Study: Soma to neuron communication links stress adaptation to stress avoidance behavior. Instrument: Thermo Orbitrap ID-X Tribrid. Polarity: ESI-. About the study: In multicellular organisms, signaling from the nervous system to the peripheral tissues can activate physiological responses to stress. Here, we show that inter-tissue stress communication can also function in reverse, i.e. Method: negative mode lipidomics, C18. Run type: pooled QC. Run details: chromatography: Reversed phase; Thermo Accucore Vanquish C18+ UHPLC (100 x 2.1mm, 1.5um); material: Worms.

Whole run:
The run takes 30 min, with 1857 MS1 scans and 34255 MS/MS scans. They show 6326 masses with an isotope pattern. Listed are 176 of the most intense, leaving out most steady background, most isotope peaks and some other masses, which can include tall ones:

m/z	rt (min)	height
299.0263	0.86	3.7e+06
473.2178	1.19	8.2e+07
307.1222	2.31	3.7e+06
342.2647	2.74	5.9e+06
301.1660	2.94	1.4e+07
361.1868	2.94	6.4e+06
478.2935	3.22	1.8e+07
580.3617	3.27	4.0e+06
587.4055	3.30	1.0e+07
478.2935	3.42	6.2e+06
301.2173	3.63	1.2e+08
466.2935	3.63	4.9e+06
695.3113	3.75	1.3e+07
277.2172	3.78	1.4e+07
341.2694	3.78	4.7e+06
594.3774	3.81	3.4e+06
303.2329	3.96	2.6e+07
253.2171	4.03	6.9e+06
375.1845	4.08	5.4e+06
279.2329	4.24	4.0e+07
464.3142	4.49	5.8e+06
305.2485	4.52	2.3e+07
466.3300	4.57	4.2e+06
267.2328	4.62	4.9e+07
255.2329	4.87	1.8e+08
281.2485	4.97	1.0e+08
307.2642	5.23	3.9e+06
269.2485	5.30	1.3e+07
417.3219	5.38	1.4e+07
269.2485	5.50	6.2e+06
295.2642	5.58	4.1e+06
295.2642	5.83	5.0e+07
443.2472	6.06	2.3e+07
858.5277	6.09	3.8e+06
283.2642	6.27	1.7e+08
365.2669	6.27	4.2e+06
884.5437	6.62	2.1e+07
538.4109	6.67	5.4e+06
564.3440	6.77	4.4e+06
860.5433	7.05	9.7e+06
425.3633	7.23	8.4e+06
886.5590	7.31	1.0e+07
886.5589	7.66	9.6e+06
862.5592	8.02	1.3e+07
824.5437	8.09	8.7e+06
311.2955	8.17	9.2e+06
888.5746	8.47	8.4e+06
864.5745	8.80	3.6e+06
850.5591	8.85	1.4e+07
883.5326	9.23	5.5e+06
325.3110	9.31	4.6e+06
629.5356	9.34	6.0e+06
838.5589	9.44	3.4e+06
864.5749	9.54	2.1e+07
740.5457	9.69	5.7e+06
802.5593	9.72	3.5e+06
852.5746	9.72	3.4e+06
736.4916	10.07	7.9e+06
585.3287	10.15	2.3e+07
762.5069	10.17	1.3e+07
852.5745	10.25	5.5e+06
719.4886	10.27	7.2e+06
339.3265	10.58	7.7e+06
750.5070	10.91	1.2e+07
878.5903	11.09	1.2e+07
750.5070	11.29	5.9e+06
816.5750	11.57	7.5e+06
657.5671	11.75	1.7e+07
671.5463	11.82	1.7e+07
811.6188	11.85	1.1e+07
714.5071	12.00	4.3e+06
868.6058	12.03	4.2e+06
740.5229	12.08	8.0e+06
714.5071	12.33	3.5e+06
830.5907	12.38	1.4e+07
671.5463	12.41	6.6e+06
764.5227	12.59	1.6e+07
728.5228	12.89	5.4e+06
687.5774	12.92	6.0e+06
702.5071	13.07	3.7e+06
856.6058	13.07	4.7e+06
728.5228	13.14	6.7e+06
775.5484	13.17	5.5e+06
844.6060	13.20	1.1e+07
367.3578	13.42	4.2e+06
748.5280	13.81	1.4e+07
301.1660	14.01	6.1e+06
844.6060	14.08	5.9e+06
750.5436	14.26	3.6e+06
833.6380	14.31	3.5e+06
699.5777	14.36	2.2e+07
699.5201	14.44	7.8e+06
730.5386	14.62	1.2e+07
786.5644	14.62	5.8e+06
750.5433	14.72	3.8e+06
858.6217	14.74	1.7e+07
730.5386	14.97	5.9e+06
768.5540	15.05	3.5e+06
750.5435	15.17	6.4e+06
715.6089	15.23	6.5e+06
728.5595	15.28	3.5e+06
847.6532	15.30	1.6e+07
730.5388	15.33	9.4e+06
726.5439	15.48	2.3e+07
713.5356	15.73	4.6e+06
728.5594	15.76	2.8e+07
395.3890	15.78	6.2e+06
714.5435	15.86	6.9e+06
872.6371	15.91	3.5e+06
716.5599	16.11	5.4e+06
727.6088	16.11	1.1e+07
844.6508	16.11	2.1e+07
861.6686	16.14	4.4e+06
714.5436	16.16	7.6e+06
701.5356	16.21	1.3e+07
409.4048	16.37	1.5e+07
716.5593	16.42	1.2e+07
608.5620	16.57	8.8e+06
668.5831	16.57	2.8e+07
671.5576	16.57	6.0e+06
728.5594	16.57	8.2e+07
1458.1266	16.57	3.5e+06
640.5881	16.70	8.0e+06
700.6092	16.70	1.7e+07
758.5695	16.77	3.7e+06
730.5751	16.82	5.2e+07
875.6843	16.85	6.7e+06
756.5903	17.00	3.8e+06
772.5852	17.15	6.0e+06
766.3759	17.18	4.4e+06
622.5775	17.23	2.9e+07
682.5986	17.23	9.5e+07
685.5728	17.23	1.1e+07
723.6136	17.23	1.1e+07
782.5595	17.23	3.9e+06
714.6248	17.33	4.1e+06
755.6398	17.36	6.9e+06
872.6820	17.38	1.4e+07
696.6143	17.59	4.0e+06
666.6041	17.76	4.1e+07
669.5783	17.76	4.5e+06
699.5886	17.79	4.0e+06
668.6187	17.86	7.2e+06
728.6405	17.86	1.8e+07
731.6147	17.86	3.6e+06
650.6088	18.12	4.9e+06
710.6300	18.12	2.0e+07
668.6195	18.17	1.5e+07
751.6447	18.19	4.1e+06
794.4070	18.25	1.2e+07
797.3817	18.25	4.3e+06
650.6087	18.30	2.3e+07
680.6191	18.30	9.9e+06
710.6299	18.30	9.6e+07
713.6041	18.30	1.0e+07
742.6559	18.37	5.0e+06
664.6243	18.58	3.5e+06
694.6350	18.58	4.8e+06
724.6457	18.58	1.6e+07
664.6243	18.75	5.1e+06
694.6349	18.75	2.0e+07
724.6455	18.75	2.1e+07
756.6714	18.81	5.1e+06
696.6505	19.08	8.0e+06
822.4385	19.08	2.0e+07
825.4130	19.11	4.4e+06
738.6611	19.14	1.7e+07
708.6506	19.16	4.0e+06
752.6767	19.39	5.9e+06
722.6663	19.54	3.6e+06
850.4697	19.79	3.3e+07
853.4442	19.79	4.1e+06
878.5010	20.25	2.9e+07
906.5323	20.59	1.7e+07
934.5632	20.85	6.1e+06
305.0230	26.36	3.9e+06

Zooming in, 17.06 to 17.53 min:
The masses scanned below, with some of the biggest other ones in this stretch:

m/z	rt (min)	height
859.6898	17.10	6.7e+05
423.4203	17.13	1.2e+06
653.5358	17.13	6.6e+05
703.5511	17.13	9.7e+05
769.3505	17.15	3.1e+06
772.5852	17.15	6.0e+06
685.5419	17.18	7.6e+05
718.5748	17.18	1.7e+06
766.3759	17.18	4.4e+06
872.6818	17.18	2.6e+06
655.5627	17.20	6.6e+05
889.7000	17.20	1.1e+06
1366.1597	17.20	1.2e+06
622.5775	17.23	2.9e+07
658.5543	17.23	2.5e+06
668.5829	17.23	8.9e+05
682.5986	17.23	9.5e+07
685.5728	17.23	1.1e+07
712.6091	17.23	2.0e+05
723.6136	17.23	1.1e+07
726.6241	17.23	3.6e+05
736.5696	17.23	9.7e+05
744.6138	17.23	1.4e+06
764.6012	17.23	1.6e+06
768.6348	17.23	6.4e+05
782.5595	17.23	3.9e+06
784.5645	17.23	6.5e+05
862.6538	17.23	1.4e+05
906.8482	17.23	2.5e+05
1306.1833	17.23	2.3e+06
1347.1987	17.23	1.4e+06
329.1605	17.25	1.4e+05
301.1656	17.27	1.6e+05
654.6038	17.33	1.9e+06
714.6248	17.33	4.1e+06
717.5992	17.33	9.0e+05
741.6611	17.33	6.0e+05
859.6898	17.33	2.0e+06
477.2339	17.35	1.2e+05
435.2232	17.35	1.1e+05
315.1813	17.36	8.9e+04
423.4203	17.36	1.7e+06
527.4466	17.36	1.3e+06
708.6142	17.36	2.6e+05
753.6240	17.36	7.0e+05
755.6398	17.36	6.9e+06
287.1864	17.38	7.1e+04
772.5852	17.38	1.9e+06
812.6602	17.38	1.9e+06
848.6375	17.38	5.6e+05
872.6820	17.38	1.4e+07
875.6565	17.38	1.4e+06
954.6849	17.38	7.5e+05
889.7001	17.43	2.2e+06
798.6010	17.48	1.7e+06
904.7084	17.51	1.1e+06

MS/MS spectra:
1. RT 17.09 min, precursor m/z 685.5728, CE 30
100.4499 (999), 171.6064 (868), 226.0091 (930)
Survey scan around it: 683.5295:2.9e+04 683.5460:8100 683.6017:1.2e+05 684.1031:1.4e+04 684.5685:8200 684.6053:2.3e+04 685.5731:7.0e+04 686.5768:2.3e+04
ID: Reads as inorganic or metal-containing ion. A better scan would help confirm this.

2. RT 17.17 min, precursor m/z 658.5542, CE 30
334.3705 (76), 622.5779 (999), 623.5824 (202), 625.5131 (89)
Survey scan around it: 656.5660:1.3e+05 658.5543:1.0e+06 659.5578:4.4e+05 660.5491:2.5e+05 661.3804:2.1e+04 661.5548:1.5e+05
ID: Reads as inorganic or metal-containing ion.

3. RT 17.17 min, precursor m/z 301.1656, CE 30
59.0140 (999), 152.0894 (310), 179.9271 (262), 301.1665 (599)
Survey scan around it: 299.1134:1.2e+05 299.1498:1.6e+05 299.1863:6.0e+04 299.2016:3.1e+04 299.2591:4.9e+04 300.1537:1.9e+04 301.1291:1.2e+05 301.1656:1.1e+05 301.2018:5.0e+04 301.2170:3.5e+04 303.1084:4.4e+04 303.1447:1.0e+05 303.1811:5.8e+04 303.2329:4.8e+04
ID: Tentative composition C15H25O6-. The spectrum may be mixed.
Peak formulas, by exact mass:
59.0140: C2H3O2-
301.1665: C15H25O6- (precursor)

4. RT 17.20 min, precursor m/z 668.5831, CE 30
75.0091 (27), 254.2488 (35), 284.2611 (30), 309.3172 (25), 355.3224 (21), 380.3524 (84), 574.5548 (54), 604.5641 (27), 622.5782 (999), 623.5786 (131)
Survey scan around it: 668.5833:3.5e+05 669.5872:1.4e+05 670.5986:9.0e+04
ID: Composition C40H78NO6-; not identified further.
Peak formulas, by exact mass:
380.3524: C24H46NO2-
622.5782: C39H76NO4- (CH2O2 lost)

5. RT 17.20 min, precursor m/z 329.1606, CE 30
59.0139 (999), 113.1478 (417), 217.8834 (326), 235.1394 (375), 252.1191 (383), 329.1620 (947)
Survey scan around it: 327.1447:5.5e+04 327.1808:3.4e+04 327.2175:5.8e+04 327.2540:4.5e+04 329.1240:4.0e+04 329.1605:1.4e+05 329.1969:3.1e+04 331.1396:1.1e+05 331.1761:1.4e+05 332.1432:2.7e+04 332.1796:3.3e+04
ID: Tentative composition C16H25O7-. A better scan would help confirm this.

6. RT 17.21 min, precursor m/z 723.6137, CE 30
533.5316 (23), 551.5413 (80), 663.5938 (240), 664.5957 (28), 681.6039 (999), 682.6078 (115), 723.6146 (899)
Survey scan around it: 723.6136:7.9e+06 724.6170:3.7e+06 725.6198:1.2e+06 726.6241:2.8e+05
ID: Composition C44H83O7-; not identified further.
Peak formulas, by exact mass:
551.5413: C36H71O3-
663.5938: C42H79O5- (C2H4O2 lost)
681.6039: C42H81O6- (C2H2O lost)
723.6146: C44H83O7- (precursor)

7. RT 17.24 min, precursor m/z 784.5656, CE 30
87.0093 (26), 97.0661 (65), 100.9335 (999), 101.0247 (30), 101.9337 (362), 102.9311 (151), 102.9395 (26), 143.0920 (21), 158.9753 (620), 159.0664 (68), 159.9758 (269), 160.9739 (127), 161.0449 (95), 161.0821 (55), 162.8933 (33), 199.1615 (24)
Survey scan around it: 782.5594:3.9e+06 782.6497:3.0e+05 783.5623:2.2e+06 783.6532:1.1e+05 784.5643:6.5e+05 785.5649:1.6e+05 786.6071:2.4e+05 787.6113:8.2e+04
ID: No confident formula. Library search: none.

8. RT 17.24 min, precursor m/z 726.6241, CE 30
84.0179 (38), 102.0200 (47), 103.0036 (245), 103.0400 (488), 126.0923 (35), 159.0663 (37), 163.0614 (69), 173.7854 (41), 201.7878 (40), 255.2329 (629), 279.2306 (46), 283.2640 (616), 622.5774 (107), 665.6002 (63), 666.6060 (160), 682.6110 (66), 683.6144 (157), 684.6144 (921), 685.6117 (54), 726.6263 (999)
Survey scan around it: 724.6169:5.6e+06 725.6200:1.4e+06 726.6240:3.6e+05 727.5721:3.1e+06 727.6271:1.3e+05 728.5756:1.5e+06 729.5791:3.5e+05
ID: Tentative composition C43H84NO7-. Another ion of the same compound would help confirm this.
Peak formulas, by exact mass:
102.0200: C3H4NO3-
103.0036: C3H3O4-
103.0400: C4H7O3-
159.0663: C7H11O4-
163.0614: C6H11O5-
255.2329: C16H31O2-
283.2640: C18H35O2-
622.5774: C39H76NO4-
666.6060: C41H80NO5- (C2H4O2 lost)
684.6144: C41H82NO6- (C2H2O lost)
726.6263: C43H84NO7- (precursor)

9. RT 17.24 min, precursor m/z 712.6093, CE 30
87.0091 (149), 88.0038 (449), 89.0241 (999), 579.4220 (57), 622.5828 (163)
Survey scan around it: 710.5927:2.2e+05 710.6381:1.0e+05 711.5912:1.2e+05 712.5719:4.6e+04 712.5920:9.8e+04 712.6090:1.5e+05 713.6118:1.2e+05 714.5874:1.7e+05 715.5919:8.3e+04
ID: Ion C42H82NO7-; neutral C40H79NO5, RDBE 2; structure open.
Peak formulas, by exact mass:
87.0091: C3H3O3-
88.0038: C2H2NO3-
89.0241: C3H5O3-

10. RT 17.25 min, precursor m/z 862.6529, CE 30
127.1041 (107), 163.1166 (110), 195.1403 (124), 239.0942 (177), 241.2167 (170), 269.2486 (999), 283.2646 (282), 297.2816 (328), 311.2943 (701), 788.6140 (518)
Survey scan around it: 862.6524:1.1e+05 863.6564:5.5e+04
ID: Fragments are those of a phosphatidylcholine. Mass fits PC 37:0, C45H90NO8P, as [M+CH3COO]-.
Peak formulas, by exact mass:
239.0942: C15H13NO2-•
241.2167: C15H29O2-
269.2486: C17H33O2-
283.2646: C18H35O2-

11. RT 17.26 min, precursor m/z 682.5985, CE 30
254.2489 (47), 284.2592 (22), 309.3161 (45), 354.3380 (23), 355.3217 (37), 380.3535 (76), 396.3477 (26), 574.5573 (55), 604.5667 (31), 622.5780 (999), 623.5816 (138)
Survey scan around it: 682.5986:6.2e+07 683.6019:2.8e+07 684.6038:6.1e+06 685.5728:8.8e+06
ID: Composition C41H80NO6-; not identified further.
Peak formulas, by exact mass:
254.2489: C16H32NO-
309.3161: C21H41O-
380.3535: C24H46NO2-
574.5573: C38H72NO2-
622.5780: C39H76NO4- (C2H4O2 lost)

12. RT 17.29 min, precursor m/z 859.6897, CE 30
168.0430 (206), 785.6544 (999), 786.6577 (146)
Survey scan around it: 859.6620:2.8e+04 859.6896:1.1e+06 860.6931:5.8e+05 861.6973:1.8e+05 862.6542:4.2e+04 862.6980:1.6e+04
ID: [M+CH3COO]- of SM 41:1;O2, C46H93N2O6P.
Peak formulas, by exact mass:
168.0430: C4H11NO4P-
785.6544: C45H90N2O6P- (C3H6O2 lost)

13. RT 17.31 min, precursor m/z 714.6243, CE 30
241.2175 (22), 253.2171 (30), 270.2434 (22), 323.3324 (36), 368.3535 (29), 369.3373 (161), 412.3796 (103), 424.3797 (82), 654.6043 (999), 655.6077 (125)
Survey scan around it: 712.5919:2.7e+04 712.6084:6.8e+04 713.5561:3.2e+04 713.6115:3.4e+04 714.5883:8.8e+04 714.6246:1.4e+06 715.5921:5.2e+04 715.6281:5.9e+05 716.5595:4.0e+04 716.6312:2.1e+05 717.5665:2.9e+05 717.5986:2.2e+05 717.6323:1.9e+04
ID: Composition C42H84NO7-; not identified further. Class: Sphingolipids.
Peak formulas, by exact mass:
369.3373: C23H45O3-
412.3796: C25H50NO3-
424.3797: C26H50NO3-
654.6043: C40H80NO5- (C2H4O2 lost)

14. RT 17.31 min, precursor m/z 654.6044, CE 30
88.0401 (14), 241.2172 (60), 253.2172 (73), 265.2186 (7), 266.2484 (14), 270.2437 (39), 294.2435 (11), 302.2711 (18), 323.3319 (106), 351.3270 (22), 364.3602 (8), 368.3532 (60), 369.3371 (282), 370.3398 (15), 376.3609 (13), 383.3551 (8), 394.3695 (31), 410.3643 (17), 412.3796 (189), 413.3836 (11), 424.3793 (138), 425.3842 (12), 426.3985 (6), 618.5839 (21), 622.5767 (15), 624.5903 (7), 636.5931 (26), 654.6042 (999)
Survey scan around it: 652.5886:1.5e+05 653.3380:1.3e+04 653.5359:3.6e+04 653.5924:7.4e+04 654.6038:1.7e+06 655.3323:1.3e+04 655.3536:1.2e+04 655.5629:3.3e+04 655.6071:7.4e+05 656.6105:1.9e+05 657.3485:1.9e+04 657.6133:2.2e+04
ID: Elutes with scan 13, and the two masses fit one molecule, C40H81NO5, as [M+CH3COO]- there and [M-H]- here. The ion is then C40H80NO5-.
Peak formulas, by exact mass:
88.0401: C3H6NO2-
241.2172: C15H29O2-
253.2172: C16H29O2-
266.2484: C17H32NO-
270.2437: C16H32NO2-
323.3319: C22H43O-
351.3270: C23H43O2-
368.3532: C23H46NO2-
369.3371: C23H45O3-
394.3695: C25H48NO2-
410.3643: C25H48NO3-
412.3796: C25H50NO3-
424.3793: C26H50NO3-
618.5839: C40H76NO3- (2 H2O lost)
622.5767: C39H76NO4- (CH4O lost)
636.5931: C40H78NO4- (H2O lost)
654.6042: C40H80NO5- (precursor)

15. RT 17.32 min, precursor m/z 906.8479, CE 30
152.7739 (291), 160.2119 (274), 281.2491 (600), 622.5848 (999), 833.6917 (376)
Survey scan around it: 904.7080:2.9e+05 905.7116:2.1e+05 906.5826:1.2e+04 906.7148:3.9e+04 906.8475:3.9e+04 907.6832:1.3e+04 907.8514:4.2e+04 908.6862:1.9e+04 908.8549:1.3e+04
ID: Tentative composition C57H112NO6-. A better scan would help confirm this. The spectrum may be mixed.

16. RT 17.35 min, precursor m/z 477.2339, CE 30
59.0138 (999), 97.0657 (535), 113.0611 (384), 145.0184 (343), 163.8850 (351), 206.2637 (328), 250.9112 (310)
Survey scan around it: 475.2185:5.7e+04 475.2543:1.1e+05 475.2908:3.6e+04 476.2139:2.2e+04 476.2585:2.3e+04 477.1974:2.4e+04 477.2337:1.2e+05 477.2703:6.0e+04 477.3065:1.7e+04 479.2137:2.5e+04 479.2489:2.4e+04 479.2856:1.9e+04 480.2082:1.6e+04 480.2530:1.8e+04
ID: Tentative composition C22H37O11-.
Peak formulas, by exact mass:
59.0138: C2H3O2-
97.0657: C6H9O-
113.0611: C6H9O2-

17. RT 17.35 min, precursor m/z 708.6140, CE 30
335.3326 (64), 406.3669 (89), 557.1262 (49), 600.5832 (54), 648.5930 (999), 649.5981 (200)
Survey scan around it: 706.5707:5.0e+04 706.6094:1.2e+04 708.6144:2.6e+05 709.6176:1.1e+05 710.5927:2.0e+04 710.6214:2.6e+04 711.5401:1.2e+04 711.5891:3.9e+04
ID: [M+CH3COO]- of Cer 41:2;O3, C41H79NO4.
Peak formulas, by exact mass:
335.3326: C23H43O-
648.5930: C41H78NO4- (C2H4O2 lost)

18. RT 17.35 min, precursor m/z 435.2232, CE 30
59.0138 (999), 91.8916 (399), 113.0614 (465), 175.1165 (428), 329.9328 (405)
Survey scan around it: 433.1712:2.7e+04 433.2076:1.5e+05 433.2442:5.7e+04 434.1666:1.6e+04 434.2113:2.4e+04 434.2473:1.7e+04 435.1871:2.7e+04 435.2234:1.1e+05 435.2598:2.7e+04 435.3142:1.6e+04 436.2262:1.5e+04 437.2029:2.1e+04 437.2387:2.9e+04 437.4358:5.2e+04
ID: Tentative composition C20H35O10-.
Peak formulas, by exact mass:
59.0138: C2H3O2-
113.0614: C6H9O2-

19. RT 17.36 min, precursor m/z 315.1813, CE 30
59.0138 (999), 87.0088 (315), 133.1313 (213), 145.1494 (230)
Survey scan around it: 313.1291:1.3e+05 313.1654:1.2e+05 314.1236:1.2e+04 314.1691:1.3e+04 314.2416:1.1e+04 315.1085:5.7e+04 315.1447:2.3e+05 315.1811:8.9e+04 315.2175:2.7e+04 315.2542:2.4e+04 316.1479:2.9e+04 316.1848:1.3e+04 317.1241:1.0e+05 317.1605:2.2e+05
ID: Tentative composition C16H27O6-. The spectrum may be mixed.
Peak formulas, by exact mass:
59.0138: C2H3O2-
87.0088: C3H3O3-

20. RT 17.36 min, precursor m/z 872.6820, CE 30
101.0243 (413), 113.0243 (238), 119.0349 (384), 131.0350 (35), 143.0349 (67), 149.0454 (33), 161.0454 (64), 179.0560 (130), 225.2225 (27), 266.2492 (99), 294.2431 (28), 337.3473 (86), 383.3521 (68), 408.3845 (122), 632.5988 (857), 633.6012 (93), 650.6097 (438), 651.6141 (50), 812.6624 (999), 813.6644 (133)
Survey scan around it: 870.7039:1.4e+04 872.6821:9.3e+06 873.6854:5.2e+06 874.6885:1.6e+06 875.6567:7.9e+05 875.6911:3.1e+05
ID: C49H94NO11-; most likely C47H91NO9 as [M+CH3COO]-. No structure assigned. Class: Sphingolipids.
Peak formulas, by exact mass:
101.0243: C4H5O3-
113.0243: C5H5O3-
119.0349: C4H7O4-
143.0349: C6H7O4-
161.0454: C6H9O5-
179.0560: C6H11O6-
266.2492: C17H32NO-
337.3473: C23H45O-
383.3521: C24H47O3-
408.3845: C26H50NO2-
632.5988: C41H78NO3-
650.6097: C41H80NO4-
812.6624: C47H90NO9- (C2H4O2 lost)

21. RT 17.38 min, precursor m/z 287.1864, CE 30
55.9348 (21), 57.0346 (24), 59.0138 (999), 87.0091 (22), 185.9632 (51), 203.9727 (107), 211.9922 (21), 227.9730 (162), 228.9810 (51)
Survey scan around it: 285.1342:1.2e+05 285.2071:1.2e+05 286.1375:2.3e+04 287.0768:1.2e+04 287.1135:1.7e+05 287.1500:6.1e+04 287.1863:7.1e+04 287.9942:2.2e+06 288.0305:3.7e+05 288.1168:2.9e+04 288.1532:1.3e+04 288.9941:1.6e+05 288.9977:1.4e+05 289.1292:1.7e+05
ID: Tentative composition C15H27O5-. Another ion of the same compound would help confirm this. The spectrum may be mixed.
Peak formulas, by exact mass:
59.0138: C2H3O2-

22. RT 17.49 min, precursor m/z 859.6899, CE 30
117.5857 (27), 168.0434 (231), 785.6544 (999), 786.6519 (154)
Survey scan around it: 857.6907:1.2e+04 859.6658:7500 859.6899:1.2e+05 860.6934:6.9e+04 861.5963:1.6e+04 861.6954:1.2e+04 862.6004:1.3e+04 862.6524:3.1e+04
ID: [M+CH3COO]- of SM 41:1;O2, C46H93N2O6P.
Peak formulas, by exact mass:
168.0434: C4H11NO4P-
785.6544: C45H90N2O6P- (C3H6O2 lost)

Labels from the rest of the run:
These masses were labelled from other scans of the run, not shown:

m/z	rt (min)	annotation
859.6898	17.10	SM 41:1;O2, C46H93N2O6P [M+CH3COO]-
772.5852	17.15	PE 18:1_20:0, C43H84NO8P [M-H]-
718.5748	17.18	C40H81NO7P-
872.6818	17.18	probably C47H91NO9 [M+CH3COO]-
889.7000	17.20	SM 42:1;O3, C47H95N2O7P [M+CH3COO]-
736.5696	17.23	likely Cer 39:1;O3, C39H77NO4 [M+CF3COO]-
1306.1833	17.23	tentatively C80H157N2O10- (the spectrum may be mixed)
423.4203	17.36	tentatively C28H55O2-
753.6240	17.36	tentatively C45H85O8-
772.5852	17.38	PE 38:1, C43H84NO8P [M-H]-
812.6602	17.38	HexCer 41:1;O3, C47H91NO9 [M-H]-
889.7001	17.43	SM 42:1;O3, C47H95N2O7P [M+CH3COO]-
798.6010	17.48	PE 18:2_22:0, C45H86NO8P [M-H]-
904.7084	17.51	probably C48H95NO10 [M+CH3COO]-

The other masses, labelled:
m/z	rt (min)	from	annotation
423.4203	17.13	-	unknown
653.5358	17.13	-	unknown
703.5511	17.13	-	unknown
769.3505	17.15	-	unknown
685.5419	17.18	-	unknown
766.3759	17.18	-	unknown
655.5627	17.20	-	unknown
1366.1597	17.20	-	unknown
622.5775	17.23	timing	probably [M-H]- of the molecule that gives 736.5696 (likely Cer 39:1;O3)
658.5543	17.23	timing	probably [M+Cl]- of the molecule that gives 736.5696 (likely Cer 39:1;O3)
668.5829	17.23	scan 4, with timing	probably [M+HCOO]- of the molecule that gives 736.5696 (likely Cer 39:1;O3)
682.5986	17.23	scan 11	C41H80NO6-
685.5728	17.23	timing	probably [M+NO3]- of the molecule that gives 736.5696 (likely Cer 39:1;O3)
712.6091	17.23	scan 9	C42H82NO7-
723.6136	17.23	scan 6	C44H83O7-
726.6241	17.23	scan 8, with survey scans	probably an isotope peak of 723.6136, and not the ion that its scan alone suggests
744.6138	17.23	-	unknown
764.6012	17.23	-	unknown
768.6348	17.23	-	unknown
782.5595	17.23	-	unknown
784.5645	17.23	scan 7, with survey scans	probably an isotope peak of 782.5595
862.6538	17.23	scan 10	PC 37:0, C45H90NO8P [M+CH3COO]-
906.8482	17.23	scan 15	tentatively C57H112NO6- (the spectrum may be mixed)
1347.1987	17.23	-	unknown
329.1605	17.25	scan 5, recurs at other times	tentatively C16H25O7- (perhaps background, or a peak's tail)
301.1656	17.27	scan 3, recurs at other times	tentatively C15H25O6- (the spectrum may be mixed) (perhaps background, or a peak's tail)
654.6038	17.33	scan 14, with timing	probably [M-H]- of the molecule that gives 714.6248 (C40H81NO5)
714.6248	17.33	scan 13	C42H84NO7-, which with 654.6038 and 717.5992 fits [M+CH3COO]- of C40H81NO5
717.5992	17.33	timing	probably [M+NO3]- of the molecule that gives 714.6248 (C40H81NO5)
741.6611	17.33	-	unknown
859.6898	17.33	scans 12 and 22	SM 41:1;O2, C46H93N2O6P [M+CH3COO]-
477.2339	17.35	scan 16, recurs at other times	tentatively C22H37O11- (perhaps background, or a peak's tail)
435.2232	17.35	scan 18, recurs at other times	tentatively C20H35O10- (perhaps background, or a peak's tail)
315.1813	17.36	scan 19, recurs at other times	tentatively C16H27O6- (the spectrum may be mixed) (perhaps background, or a peak's tail)
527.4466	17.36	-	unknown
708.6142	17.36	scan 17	Cer 41:2;O3, C41H79NO4 [M+CH3COO]-
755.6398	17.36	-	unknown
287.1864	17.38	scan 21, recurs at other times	tentatively C15H27O5- (the spectrum may be mixed) (perhaps background, or a peak's tail)
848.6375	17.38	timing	probably [M+Cl]- of the molecule that gives 812.6602 (HexCer 41:1;O3)
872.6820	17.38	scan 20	probably C47H91NO9 [M+CH3COO]-
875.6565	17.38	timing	probably [M+NO3]- of the molecule that gives 812.6602 (HexCer 41:1;O3)
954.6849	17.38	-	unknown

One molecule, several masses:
- At 17.23 min, 5 masses probably come from one molecule, likely Cer 39:1;O3 (C39H77NO4): 736.5696 [M+CF3COO]-, 622.5775 [M-H]-, 668.5829 [M+HCOO]-, 658.5543 [M+Cl]- and 685.5728 [M+NO3]-.
- At 17.33 min, 3 masses probably come from one molecule, C40H81NO5: 714.6248 [M+CH3COO]-, 654.6038 [M-H]- and 717.5992 [M+NO3]-.
- At 17.38 min, 3 masses probably come from one molecule, HexCer 41:1;O3 (C47H91NO9): 812.6602 [M-H]-, 848.6375 [M+Cl]- and 875.6565 [M+NO3]-.